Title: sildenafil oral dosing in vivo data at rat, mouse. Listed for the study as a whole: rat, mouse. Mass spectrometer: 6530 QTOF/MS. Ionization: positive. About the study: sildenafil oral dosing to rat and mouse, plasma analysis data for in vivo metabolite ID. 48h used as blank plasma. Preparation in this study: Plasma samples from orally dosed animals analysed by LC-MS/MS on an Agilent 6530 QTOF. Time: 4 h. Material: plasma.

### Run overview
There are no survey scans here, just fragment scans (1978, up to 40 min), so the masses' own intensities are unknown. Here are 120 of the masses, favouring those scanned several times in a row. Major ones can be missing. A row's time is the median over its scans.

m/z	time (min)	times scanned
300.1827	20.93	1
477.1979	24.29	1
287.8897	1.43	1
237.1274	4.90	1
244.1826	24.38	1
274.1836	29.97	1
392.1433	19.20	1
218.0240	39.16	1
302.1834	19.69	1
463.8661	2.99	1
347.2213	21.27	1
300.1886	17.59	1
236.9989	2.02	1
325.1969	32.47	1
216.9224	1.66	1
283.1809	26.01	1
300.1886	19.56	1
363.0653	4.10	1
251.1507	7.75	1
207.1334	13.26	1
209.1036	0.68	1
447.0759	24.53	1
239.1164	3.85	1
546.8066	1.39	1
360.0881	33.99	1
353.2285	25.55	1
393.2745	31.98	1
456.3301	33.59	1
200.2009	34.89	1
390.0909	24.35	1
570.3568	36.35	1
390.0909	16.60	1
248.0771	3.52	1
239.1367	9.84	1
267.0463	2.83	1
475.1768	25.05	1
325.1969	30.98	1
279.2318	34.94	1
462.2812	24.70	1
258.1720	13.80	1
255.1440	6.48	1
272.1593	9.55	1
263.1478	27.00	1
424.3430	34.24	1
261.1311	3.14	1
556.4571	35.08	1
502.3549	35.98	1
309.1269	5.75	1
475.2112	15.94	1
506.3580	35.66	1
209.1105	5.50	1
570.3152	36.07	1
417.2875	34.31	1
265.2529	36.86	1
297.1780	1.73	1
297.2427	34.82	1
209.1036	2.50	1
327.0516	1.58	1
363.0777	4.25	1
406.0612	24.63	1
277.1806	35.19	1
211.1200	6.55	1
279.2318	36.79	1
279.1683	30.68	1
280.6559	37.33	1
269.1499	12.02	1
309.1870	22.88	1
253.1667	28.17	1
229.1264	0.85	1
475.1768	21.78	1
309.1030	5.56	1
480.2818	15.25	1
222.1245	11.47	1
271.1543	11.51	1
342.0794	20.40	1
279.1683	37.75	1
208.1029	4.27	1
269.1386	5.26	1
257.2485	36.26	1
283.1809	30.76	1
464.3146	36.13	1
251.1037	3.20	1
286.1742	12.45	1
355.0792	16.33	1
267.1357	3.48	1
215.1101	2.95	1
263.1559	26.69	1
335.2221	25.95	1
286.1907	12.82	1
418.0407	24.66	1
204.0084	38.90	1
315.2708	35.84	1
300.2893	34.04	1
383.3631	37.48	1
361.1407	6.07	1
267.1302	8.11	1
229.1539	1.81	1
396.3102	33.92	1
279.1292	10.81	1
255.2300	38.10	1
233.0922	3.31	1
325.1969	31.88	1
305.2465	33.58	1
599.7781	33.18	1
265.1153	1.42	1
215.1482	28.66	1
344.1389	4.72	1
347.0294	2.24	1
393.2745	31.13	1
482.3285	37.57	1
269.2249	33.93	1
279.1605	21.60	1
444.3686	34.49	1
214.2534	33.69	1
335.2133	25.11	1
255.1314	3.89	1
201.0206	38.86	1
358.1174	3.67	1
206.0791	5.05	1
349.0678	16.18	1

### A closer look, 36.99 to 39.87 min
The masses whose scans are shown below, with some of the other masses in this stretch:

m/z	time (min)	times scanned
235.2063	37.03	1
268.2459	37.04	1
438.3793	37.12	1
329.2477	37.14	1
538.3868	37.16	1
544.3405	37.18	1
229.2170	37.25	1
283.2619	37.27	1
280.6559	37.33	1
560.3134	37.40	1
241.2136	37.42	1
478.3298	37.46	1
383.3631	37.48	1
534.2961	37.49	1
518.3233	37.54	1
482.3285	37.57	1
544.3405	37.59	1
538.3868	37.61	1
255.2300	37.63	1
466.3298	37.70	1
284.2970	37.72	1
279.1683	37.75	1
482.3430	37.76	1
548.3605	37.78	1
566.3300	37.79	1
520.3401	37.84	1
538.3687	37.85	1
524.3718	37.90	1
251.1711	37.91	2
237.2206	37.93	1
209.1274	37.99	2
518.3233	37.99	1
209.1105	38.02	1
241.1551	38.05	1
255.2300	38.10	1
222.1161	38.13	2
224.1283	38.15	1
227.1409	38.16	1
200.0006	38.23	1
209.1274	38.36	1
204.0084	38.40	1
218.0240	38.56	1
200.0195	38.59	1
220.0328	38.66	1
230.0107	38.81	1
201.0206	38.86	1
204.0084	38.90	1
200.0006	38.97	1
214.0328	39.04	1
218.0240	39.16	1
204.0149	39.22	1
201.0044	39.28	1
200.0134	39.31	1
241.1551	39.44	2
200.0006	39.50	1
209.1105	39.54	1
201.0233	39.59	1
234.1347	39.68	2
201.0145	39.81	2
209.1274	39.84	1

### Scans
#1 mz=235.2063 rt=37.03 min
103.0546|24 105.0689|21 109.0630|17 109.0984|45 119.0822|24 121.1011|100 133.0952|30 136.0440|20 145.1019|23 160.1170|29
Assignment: Tentative composition C16H27O+. A better scan would help confirm this. Some main peaks are unassigned, so the spectrum may be mixed.

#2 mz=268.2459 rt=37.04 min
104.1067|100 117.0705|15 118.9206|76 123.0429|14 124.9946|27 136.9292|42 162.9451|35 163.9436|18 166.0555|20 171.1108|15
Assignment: Unassigned.

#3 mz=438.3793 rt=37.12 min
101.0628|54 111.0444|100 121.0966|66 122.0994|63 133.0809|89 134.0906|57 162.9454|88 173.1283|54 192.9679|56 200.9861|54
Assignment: Fragments with one fitting formula: 173.1283 C8H17N2O2+, 111.0444 C6H7O2+.

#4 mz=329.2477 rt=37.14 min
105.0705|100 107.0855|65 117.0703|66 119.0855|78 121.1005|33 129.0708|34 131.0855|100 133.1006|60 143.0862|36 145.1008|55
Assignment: Tentatively the lipid FA 22:6 (C22H32O2, [M+H]+). Estimated probability 0.55.
Peaks:
- 105.0705 C8H9+
- 107.0855 C8H11+
- 117.0703 C9H9+
- 119.0855 C9H11+
- 121.1005 C9H13+
- 129.0708 C10H9+
- 131.0855 C10H11+ loss of C12H22O2
- 133.1006 C10H13+ loss of C12H20O2
- 143.0862 C11H11+ loss of C11H22O2
- 145.1008 C11H13+ loss of C11H20O2

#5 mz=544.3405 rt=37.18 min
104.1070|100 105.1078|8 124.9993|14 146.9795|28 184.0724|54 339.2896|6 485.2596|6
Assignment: Tentatively the lipid LPC 20:4 (C28H50NO7P, [M+H]+). Estimated probability 0.51.
Peaks:
- 104.1070 C5H14NO+
- 124.9993 C2H6O4P+
- 339.2896 C21H39O3+

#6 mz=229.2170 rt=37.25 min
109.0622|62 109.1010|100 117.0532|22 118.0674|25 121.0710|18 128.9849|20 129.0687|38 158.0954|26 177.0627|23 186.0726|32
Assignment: No confident match or formula.

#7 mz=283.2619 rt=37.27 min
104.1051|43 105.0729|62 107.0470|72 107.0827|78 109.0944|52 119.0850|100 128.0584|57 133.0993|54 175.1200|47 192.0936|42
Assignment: No confident match or formula.

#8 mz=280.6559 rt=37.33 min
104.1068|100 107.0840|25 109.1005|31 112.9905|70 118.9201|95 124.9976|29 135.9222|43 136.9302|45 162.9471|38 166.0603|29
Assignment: No annotation.

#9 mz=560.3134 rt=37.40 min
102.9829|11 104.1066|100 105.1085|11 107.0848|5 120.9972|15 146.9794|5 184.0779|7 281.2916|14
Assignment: Tentatively the lipid LPC 18:1 (C26H52NO7P, [M+K]+). A better scan would help confirm this. Estimated probability 0.62.
Peaks:
- 102.9829 C4H2KN+•
- 104.1066 C5H14NO+
- 107.0848 C8H11+

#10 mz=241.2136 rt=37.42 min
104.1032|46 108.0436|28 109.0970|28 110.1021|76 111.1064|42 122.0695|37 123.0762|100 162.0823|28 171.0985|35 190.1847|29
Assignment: No confident match or formula.

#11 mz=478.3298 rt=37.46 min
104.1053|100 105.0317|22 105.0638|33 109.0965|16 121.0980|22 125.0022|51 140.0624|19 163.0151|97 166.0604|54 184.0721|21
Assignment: Tentative composition C24H49NO6P+.

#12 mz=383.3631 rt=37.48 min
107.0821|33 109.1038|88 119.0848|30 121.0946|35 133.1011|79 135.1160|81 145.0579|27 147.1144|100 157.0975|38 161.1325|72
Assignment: Fragments with one fitting formula: 161.1325 C12H17+, 157.0975 C7H13N2O2+, 133.1011 C10H13+.

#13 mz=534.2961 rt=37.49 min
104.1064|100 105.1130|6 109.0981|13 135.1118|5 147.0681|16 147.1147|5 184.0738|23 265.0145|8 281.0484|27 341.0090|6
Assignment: Tentatively the lipid LPC 16:0 (C24H50NO7P, [M+K]+). This ion alone may not settle the call. Estimated probability 0.66.
Peaks:
- 104.1064 C5H14NO+
- 147.0681 C9H9NO+•

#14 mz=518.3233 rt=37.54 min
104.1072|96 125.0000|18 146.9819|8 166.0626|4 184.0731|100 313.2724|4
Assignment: Likely formula C26H48NO7P ([M+H]+, ion C26H49NO7P+). Estimated probability 0.88.
Peaks:
- 104.1072 C5H14NO+
- 125.0000 C2H6O4P+
- 166.0626 C5H13NO3P+
- 184.0731 C5H15NO4P+

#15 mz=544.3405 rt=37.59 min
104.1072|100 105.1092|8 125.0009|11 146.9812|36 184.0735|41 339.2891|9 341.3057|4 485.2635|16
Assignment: Tentatively the lipid LPC 20:4 (C28H50NO7P, [M+H]+). Estimated probability 0.51.
Peaks:
- 104.1072 C5H14NO+
- 125.0009 C2H6O4P+
- 184.0735 C5H15NO4P+
- 339.2891 C21H39O3+
- 341.3057 C21H41O3+

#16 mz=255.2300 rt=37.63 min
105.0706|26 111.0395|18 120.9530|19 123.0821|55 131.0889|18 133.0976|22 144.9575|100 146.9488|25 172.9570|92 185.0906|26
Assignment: Not annotated.

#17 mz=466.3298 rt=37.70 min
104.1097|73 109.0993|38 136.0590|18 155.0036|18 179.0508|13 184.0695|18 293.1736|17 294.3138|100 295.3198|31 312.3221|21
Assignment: Tentative composition C23H49NO6P+.

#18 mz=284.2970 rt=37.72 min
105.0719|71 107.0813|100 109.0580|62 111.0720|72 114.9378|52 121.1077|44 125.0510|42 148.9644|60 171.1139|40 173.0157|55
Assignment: Not annotated.

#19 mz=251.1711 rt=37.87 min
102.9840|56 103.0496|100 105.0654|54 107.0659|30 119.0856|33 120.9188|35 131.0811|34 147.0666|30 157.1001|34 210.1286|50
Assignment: Fragments with one fitting formula: 131.0811 C5H11N2O2+.

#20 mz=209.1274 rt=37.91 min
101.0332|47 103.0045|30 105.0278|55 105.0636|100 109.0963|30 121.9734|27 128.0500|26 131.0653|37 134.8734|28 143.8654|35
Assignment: Not annotated.

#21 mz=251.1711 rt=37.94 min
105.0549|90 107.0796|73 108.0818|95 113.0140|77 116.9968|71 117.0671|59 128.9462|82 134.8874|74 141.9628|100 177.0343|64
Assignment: Not annotated.

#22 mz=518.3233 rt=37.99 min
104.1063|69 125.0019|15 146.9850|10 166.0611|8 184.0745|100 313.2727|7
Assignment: Composition C24H50NNaO7P+; not identified further. This ion alone may not settle the call.

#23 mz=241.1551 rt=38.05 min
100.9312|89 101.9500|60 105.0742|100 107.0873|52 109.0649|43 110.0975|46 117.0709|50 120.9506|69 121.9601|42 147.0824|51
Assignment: Tentative composition C12H21N2O3+. A better scan would help confirm this. Some main peaks are unassigned, so the spectrum may be mixed.

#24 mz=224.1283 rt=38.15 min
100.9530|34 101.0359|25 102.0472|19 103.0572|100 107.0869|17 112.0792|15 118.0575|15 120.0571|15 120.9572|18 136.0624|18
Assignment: Tentative composition C12H18NO3+. Some main peaks are unassigned, so the spectrum may be mixed.

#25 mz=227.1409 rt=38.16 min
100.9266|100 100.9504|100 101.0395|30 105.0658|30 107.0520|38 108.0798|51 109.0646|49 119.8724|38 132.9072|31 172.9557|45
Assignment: Fragments with one fitting formula: 109.0646 C7H9O+, 105.0658 C3H9N2O2+.

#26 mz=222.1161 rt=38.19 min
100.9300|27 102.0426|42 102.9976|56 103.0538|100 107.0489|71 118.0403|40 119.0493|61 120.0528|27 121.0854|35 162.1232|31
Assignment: Unassigned.

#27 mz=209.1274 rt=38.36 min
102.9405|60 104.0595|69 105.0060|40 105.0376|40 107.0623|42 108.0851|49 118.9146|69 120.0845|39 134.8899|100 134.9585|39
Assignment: No confident match or formula.

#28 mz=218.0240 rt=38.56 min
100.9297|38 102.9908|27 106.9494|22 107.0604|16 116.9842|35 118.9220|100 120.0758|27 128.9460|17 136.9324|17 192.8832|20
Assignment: Likely inorganic or metal-containing ion. Estimated probability 0.65.

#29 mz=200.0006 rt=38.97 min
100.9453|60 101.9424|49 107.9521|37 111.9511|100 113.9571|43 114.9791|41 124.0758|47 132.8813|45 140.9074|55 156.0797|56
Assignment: No confident match or formula.

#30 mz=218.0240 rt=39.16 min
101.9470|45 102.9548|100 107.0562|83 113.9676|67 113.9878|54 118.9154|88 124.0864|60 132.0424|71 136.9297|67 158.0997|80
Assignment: Not annotated.

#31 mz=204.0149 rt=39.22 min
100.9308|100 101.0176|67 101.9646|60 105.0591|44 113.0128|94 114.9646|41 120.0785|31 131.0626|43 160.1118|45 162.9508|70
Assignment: No confident match or formula.

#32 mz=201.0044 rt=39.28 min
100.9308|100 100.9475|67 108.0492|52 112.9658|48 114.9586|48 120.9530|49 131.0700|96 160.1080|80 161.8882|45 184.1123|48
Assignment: Unassigned.

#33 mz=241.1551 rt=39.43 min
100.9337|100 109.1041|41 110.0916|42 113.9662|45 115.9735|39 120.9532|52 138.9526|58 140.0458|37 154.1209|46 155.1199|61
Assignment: Tentative composition C12H21N2O3+. A better scan would help confirm this. Some main peaks are unassigned, so the spectrum may be mixed.

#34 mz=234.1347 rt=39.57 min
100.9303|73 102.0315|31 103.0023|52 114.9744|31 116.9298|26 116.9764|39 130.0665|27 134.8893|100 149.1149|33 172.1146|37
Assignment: Fragments with one fitting formula: 103.0023 C3H3O4+.

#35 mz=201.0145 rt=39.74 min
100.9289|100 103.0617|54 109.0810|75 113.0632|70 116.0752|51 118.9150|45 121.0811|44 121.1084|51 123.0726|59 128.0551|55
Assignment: Unassigned.

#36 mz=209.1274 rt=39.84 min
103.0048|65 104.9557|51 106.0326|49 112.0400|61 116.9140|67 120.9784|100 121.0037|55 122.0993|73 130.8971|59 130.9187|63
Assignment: Unassigned.

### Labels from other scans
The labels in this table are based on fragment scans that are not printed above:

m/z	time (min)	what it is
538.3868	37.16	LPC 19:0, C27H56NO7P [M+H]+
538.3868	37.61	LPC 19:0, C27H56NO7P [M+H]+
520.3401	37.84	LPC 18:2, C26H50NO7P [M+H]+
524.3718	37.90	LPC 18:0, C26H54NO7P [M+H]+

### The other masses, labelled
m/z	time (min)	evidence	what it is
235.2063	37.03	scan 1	tentatively C16H27O+ (the spectrum may be mixed)
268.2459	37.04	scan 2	unlabelled
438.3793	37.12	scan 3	unlabelled
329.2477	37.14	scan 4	tentatively FA 22:6, C22H32O2 [M+H]+
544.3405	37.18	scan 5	tentatively LPC 20:4, C28H50NO7P [M+H]+
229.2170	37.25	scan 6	unlabelled
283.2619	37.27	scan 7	unlabelled
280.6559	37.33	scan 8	unlabelled
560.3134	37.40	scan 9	tentatively LPC 18:1, C26H52NO7P [M+K]+
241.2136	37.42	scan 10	unlabelled
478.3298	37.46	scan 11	tentatively C24H49NO6P+
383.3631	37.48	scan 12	unlabelled
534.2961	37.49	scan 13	tentatively LPC 16:0, C24H50NO7P [M+K]+
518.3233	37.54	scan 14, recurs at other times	probably C26H48NO7P [M+H]+ (perhaps background, or a peak's tail)
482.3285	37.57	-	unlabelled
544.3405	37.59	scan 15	tentatively LPC 20:4, C28H50NO7P [M+H]+
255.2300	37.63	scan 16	unlabelled
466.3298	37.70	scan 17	tentatively C23H49NO6P+
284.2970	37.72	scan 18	unlabelled
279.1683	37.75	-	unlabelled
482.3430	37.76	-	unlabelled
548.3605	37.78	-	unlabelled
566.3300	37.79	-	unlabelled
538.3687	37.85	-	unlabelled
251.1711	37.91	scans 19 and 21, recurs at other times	unlabelled (perhaps background, or a peak's tail)
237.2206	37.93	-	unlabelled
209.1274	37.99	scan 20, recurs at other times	unlabelled (perhaps background, or a peak's tail)
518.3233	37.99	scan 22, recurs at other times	probably C24H50NNaO7P+ (perhaps background, or a peak's tail)
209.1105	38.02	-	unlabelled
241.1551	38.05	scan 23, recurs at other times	tentatively C12H21N2O3+ (the spectrum may be mixed) (perhaps background, or a peak's tail)
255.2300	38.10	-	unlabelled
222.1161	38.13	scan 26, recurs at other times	unlabelled (perhaps background, or a peak's tail)
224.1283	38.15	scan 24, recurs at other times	tentatively C12H18NO3+ (the spectrum may be mixed) (perhaps background, or a peak's tail)
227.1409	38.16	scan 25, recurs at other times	unlabelled (perhaps background, or a peak's tail)
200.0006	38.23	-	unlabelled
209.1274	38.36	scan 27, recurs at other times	unlabelled (perhaps background, or a peak's tail)
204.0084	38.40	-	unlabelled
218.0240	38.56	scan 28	probably an inorganic or metal-containing ion
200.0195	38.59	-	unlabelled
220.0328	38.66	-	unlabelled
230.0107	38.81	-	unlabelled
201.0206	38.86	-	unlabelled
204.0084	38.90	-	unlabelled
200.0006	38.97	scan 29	unlabelled
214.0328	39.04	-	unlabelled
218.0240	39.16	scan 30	unlabelled
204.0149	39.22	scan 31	unlabelled
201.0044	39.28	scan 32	unlabelled
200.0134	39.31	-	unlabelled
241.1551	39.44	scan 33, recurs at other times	tentatively C12H21N2O3+ (the spectrum may be mixed) (perhaps background, or a peak's tail)
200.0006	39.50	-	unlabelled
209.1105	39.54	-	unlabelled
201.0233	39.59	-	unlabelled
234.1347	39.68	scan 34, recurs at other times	unlabelled (perhaps background, or a peak's tail)
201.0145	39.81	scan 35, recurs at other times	unlabelled (perhaps background, or a peak's tail)
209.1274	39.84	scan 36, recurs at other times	unlabelled (perhaps background, or a peak's tail)